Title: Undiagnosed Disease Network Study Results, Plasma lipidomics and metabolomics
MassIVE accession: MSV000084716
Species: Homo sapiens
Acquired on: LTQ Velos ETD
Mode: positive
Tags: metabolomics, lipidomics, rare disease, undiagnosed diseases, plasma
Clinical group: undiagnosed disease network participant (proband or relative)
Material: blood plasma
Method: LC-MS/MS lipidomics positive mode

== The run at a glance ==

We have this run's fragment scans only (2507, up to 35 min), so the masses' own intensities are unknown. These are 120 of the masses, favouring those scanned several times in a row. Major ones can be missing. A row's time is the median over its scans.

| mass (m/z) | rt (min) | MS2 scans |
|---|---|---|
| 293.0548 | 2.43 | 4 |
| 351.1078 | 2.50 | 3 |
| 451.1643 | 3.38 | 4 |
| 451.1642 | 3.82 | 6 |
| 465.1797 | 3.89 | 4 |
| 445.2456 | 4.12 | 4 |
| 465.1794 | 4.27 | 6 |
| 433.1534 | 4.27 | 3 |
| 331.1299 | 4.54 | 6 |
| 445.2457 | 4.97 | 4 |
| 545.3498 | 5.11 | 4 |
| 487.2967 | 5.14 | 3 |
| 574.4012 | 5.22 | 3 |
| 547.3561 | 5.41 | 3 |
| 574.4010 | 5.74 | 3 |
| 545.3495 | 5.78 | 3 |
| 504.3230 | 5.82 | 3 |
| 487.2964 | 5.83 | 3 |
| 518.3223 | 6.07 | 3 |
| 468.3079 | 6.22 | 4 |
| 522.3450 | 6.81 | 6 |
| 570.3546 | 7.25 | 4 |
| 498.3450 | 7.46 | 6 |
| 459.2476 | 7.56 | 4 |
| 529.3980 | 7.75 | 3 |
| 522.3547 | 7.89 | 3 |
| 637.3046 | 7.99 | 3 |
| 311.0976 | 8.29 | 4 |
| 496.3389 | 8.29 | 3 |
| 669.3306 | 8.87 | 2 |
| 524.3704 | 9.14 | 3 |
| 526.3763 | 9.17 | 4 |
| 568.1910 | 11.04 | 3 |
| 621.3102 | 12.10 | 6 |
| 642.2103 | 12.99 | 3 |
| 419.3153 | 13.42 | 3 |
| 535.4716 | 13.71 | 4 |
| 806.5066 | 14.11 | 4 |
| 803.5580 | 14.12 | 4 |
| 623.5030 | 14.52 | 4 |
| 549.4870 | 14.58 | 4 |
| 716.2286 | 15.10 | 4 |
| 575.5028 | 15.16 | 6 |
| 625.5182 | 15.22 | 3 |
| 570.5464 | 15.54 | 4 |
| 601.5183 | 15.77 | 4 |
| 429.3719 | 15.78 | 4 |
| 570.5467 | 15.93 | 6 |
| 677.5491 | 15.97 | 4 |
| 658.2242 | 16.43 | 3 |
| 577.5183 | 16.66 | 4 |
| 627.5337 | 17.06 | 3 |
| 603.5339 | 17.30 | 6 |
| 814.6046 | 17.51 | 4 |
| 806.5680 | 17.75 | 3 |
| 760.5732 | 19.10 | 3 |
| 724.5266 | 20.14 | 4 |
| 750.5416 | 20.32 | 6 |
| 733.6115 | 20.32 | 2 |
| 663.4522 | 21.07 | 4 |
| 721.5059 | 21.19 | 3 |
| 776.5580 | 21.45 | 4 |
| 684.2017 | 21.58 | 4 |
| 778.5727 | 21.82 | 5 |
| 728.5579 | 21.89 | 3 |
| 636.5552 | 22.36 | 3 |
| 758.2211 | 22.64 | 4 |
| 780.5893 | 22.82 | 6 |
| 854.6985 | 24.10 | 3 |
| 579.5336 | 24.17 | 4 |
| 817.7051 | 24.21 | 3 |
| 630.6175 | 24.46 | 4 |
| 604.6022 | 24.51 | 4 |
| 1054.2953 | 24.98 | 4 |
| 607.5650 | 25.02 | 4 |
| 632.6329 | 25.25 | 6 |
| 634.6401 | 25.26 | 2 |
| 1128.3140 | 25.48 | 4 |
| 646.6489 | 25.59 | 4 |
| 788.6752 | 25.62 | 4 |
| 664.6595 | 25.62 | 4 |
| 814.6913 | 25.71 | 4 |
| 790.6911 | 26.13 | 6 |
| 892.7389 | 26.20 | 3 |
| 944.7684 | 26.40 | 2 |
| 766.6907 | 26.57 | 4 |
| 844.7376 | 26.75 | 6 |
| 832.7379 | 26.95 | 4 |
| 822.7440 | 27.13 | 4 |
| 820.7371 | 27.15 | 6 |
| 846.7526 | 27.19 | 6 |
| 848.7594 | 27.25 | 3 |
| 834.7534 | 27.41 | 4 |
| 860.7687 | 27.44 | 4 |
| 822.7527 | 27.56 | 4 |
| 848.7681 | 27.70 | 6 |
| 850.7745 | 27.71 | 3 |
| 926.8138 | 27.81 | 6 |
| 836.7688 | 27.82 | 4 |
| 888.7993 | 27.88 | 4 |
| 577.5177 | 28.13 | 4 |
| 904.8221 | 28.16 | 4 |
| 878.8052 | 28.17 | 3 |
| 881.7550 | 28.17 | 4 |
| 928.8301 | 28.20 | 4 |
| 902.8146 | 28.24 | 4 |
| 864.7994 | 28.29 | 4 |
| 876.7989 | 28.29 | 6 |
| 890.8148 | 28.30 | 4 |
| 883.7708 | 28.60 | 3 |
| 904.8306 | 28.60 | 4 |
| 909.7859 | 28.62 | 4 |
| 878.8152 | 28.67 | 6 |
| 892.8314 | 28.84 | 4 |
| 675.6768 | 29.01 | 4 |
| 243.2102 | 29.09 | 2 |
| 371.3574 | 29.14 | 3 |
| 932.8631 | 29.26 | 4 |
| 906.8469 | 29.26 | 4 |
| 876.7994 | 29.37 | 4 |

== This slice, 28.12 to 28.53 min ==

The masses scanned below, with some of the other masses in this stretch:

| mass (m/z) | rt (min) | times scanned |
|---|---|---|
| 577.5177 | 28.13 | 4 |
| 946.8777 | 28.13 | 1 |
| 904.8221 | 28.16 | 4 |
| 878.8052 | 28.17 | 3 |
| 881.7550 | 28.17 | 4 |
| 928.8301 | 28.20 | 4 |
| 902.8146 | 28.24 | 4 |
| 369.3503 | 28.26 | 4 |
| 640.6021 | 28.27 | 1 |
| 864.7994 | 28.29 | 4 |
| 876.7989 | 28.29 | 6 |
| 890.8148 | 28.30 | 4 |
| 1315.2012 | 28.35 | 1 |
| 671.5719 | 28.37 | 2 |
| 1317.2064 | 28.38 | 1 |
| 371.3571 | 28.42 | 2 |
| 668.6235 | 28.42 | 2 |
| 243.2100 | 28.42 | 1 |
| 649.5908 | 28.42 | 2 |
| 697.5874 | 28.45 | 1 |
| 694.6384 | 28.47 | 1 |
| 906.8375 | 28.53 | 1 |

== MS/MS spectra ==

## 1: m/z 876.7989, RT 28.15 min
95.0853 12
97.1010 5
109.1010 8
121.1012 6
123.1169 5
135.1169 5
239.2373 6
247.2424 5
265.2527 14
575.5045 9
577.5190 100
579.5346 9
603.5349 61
Assigned ions: 603.5349 C39H71O4+, 577.5190 C37H69O4+, 265.2527 C18H33O+. Lipid: TG 52:2 (C55H102O6, [M+NH4]+).

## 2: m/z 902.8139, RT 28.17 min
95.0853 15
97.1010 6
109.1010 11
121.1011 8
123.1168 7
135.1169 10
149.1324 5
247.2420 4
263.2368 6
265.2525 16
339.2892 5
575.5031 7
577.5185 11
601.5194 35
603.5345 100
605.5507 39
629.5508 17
Assigned product ions: 629.5508 C41H73O4+, 605.5507 C39H73O4+, 603.5345 C39H71O4+, 601.5194 C39H69O4+, 265.2525 C18H33O+, 95.0853 C7H11+. triacylglycerol; TG 54:3; C57H104O6; [M+NH4]+.

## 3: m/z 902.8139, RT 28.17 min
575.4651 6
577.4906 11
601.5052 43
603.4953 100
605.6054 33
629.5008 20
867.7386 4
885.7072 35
The ion is C57H108NO6+.

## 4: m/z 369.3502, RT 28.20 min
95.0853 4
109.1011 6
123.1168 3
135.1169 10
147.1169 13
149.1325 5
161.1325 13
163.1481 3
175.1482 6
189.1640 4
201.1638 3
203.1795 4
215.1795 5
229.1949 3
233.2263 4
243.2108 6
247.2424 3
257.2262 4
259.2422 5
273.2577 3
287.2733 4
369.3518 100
Fragment formulas: 243.2108 C18H27+, 175.1482 C13H19+, 161.1325 C12H17+, 147.1169 C11H15+, 135.1169 C10H15+, 109.1011 C8H13+. The ion is C27H45+. Confidence 1.00. Likely class: Steroids and steroid derivatives.

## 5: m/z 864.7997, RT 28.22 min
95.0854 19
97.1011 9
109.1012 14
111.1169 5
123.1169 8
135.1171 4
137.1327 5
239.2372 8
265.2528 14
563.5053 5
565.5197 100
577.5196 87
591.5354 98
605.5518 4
Peaks explained: 591.5354 C38H71O4+, 577.5196 C37H69O4+, 565.5197 C36H69O4+, 95.0854 C7H11+. Lipid: TG 51:1 (C54H102O6, [M+NH4]+).

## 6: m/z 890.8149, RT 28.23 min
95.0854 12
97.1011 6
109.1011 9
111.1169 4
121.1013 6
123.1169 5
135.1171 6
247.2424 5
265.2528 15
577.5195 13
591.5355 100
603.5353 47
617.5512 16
Fragments: 617.5512 C40H73O4+, 603.5353 C39H71O4+, 591.5355 C38H71O4+, 577.5195 C37H69O4+, 265.2528 C18H33O+, 95.0854 C7H11+. Level 3: TG 53:2 | C56H104O6 | [M+NH4]+.

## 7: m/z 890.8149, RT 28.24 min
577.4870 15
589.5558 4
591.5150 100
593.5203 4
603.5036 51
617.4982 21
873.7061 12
The ion is C56H108NO6+. This scan alone may not settle the call. Some main peaks are unassigned, so the spectrum may be mixed.

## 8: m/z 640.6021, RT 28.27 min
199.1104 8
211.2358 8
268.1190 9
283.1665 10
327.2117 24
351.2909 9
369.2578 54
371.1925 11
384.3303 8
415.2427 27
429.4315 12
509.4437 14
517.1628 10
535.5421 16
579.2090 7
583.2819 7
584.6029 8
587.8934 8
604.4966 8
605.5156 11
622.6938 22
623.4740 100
Best ion formula, uncertain: C43H78NO2+. This scan alone may not settle the call. Some main peaks are unassigned, so the spectrum may be mixed.

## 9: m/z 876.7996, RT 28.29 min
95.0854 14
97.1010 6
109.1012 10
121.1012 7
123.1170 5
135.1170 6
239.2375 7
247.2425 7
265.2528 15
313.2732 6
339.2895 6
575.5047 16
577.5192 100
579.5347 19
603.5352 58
Fragment formulas: 603.5352 C39H71O4+, 579.5347 C37H71O4+, 577.5192 C37H69O4+. [M+NH4]+ of TG 52:2, C55H102O6 (rule-based lipid annotation).

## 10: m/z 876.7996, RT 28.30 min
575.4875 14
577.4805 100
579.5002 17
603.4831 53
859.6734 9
Peaks explained: 579.5002 C36H67O5+, 577.4805 C36H65O5+. Best ion formula, uncertain: C55H106NO6+.

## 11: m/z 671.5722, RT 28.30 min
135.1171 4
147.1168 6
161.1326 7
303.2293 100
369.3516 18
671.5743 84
Assigned ions: 369.3516 C27H45+, 303.2293 C18H32NaO2+, 161.1326 C12H17+. Level 3: C45H76O2 | [M+Na]+ | CE 18:2 or isomer. Double-bond position and branching are not determined. Class: cholesteryl ester.

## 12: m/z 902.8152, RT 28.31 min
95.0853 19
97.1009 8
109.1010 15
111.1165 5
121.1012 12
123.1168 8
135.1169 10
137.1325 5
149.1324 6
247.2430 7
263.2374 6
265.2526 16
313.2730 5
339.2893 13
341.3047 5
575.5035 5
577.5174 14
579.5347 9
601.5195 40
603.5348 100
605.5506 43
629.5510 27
Assigned product ions: 605.5506 C39H73O4+, 603.5348 C39H71O4+, 601.5195 C39H69O4+. Lipid: TG 54:3 (C57H104O6, [M+NH4]+). Sum composition; the individual chains are not resolved.

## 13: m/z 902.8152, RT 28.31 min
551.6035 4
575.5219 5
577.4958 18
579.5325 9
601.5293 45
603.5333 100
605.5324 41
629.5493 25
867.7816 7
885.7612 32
The ion is C57H108NO6+. Confidence 1.00. Likely class: Glycerolipids.

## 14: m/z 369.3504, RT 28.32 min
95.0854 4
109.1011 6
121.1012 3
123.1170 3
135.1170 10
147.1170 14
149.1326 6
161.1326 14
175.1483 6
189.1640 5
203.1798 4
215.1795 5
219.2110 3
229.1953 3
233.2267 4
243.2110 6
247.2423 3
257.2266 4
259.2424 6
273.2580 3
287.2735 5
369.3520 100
Fragment formulas: 161.1326 C12H17+, 147.1170 C11H15+. The ion is C27H45+. Confidence 1.00. Likely class: Steroids and steroid derivatives.

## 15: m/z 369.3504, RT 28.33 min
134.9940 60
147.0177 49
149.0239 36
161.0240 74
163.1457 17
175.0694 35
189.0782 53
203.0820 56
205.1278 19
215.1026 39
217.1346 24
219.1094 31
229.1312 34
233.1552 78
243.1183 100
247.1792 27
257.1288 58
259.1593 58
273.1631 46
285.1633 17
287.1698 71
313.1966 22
The ion is C27H45+. This scan alone may not settle the call. Some main peaks are unassigned, so the spectrum may be mixed.

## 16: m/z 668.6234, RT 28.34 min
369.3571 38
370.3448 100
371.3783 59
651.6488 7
Best ion formula, uncertain: C45H80NO2+. What was isolated is the M+2 isotope of that ion.

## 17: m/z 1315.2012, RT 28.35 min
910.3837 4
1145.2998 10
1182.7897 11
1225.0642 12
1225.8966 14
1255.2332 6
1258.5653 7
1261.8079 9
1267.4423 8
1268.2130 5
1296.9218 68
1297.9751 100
The ion is C90H156NO4+. Another ion of the same compound would help confirm this. Some main peaks are unassigned, so the spectrum may be mixed.

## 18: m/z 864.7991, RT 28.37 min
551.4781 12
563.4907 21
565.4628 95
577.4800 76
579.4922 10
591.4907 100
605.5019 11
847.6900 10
The ion is C54H106NO6+. This scan alone may not settle the call. Some main peaks are unassigned, so the spectrum may be mixed.

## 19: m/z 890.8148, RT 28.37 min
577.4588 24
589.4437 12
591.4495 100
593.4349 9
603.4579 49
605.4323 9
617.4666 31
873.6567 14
Best ion formula, uncertain: C56H108NO6+. Some main peaks are unassigned, so the spectrum may be mixed.

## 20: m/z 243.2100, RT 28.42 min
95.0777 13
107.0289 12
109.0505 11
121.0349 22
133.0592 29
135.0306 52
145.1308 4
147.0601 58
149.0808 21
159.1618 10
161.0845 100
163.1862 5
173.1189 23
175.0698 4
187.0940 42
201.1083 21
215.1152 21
The ion is C18H27+. This scan alone may not settle the call. Some main peaks are unassigned, so the spectrum may be mixed.

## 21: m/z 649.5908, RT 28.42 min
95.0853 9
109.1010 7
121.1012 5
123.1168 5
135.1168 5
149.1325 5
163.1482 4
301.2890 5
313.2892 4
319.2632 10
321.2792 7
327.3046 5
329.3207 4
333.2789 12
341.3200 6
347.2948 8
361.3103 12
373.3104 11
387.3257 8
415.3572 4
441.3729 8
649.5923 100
Comes out with scan 11, and the two masses fit one molecule, C45H76O2, as [M+Na]+ there and [M+H]+ here. So this ion is probably C45H77O2+.

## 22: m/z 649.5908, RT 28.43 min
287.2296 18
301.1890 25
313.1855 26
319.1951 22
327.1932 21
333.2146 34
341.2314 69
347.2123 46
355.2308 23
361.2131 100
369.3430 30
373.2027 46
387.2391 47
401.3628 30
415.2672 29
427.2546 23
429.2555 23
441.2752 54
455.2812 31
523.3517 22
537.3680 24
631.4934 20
Appears at about the same time as scan 11, and together they fit one molecule, C45H76O2, as [M+Na]+ there and [M+H]+ here. So this ion is probably C45H77O2+.

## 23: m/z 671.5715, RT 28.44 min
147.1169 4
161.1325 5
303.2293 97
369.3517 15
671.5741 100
Fragments: 369.3517 C27H45+, 303.2293 C18H32NaO2+. A weak lead: CE 18:2, C45H76O2, [M+Na]+. Confidence 0.58.

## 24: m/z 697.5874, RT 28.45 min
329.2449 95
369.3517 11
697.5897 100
Fragments: 369.3517 C27H45+, 329.2449 C20H34NaO2+. Ion C47H78NaO2+, likely [M+Na]+ of C47H78O2; structure open. Confidence 0.95. Likely class: Steroids and steroid derivatives.

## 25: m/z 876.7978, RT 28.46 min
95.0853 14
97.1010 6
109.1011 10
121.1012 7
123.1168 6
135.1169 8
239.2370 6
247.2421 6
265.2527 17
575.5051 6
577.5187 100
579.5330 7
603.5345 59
Fragment formulas: 603.5345 C39H71O4+, 577.5187 C37H69O4+, 265.2527 C18H33O+. [M+NH4]+ of TG 52:2, C55H102O6 (rule-based lipid annotation).

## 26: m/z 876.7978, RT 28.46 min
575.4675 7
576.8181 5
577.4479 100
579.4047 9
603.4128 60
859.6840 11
Best ion formula, uncertain: C55H106NO6+. This scan alone may not settle the call. Some main peaks are unassigned, so the spectrum may be mixed.

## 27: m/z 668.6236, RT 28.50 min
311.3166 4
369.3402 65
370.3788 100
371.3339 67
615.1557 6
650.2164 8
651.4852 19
Best ion formula, uncertain: C45H80NO2+. What was isolated is the M+2 isotope of that ion.

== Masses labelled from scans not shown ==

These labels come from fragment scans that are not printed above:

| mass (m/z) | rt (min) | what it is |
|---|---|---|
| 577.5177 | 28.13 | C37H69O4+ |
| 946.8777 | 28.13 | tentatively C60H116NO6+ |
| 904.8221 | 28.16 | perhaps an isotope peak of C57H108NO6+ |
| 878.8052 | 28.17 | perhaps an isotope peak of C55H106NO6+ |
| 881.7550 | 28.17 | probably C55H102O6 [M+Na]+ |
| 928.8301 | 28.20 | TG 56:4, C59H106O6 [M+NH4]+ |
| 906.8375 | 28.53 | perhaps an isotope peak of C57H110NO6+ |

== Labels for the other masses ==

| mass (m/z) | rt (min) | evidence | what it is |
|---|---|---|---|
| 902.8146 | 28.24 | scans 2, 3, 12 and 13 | TG 54:3, C57H104O6 [M+NH4]+ |
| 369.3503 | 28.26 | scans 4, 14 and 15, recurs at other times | C27H45+ (perhaps background, or a peak's tail) |
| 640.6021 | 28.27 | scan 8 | tentatively C43H78NO2+ (the spectrum may be mixed) |
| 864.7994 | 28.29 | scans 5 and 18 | TG 51:1, C54H102O6 [M+NH4]+ |
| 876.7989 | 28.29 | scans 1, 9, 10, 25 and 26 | TG 52:2, C55H102O6 [M+NH4]+ |
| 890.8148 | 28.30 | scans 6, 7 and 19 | TG 53:2, C56H104O6 [M+NH4]+ |
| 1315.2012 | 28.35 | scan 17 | probably C90H156NO4+ (the spectrum may be mixed) |
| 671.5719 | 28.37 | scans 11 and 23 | tentatively CE 18:2 or an isomer, C45H76O2 [M+Na]+ |
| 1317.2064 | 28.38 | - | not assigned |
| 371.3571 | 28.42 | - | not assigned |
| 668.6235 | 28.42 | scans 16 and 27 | perhaps an isotope peak of C45H80NO2+ |
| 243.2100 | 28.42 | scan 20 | probably C18H27+ (the spectrum may be mixed) |
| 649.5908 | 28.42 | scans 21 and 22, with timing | probably [M+H]+ of the molecule that gives 671.5719 (tentatively CE 18:2 or an isomer) |
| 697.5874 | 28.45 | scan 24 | probably C47H78O2 [M+Na]+ |
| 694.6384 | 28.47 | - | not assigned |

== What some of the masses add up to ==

- At 28.37 min, 2 masses probably come from one molecule, tentatively CE 18:2 or an isomer (C45H76O2): 671.5719 [M+Na]+ and 649.5908 [M+H]+.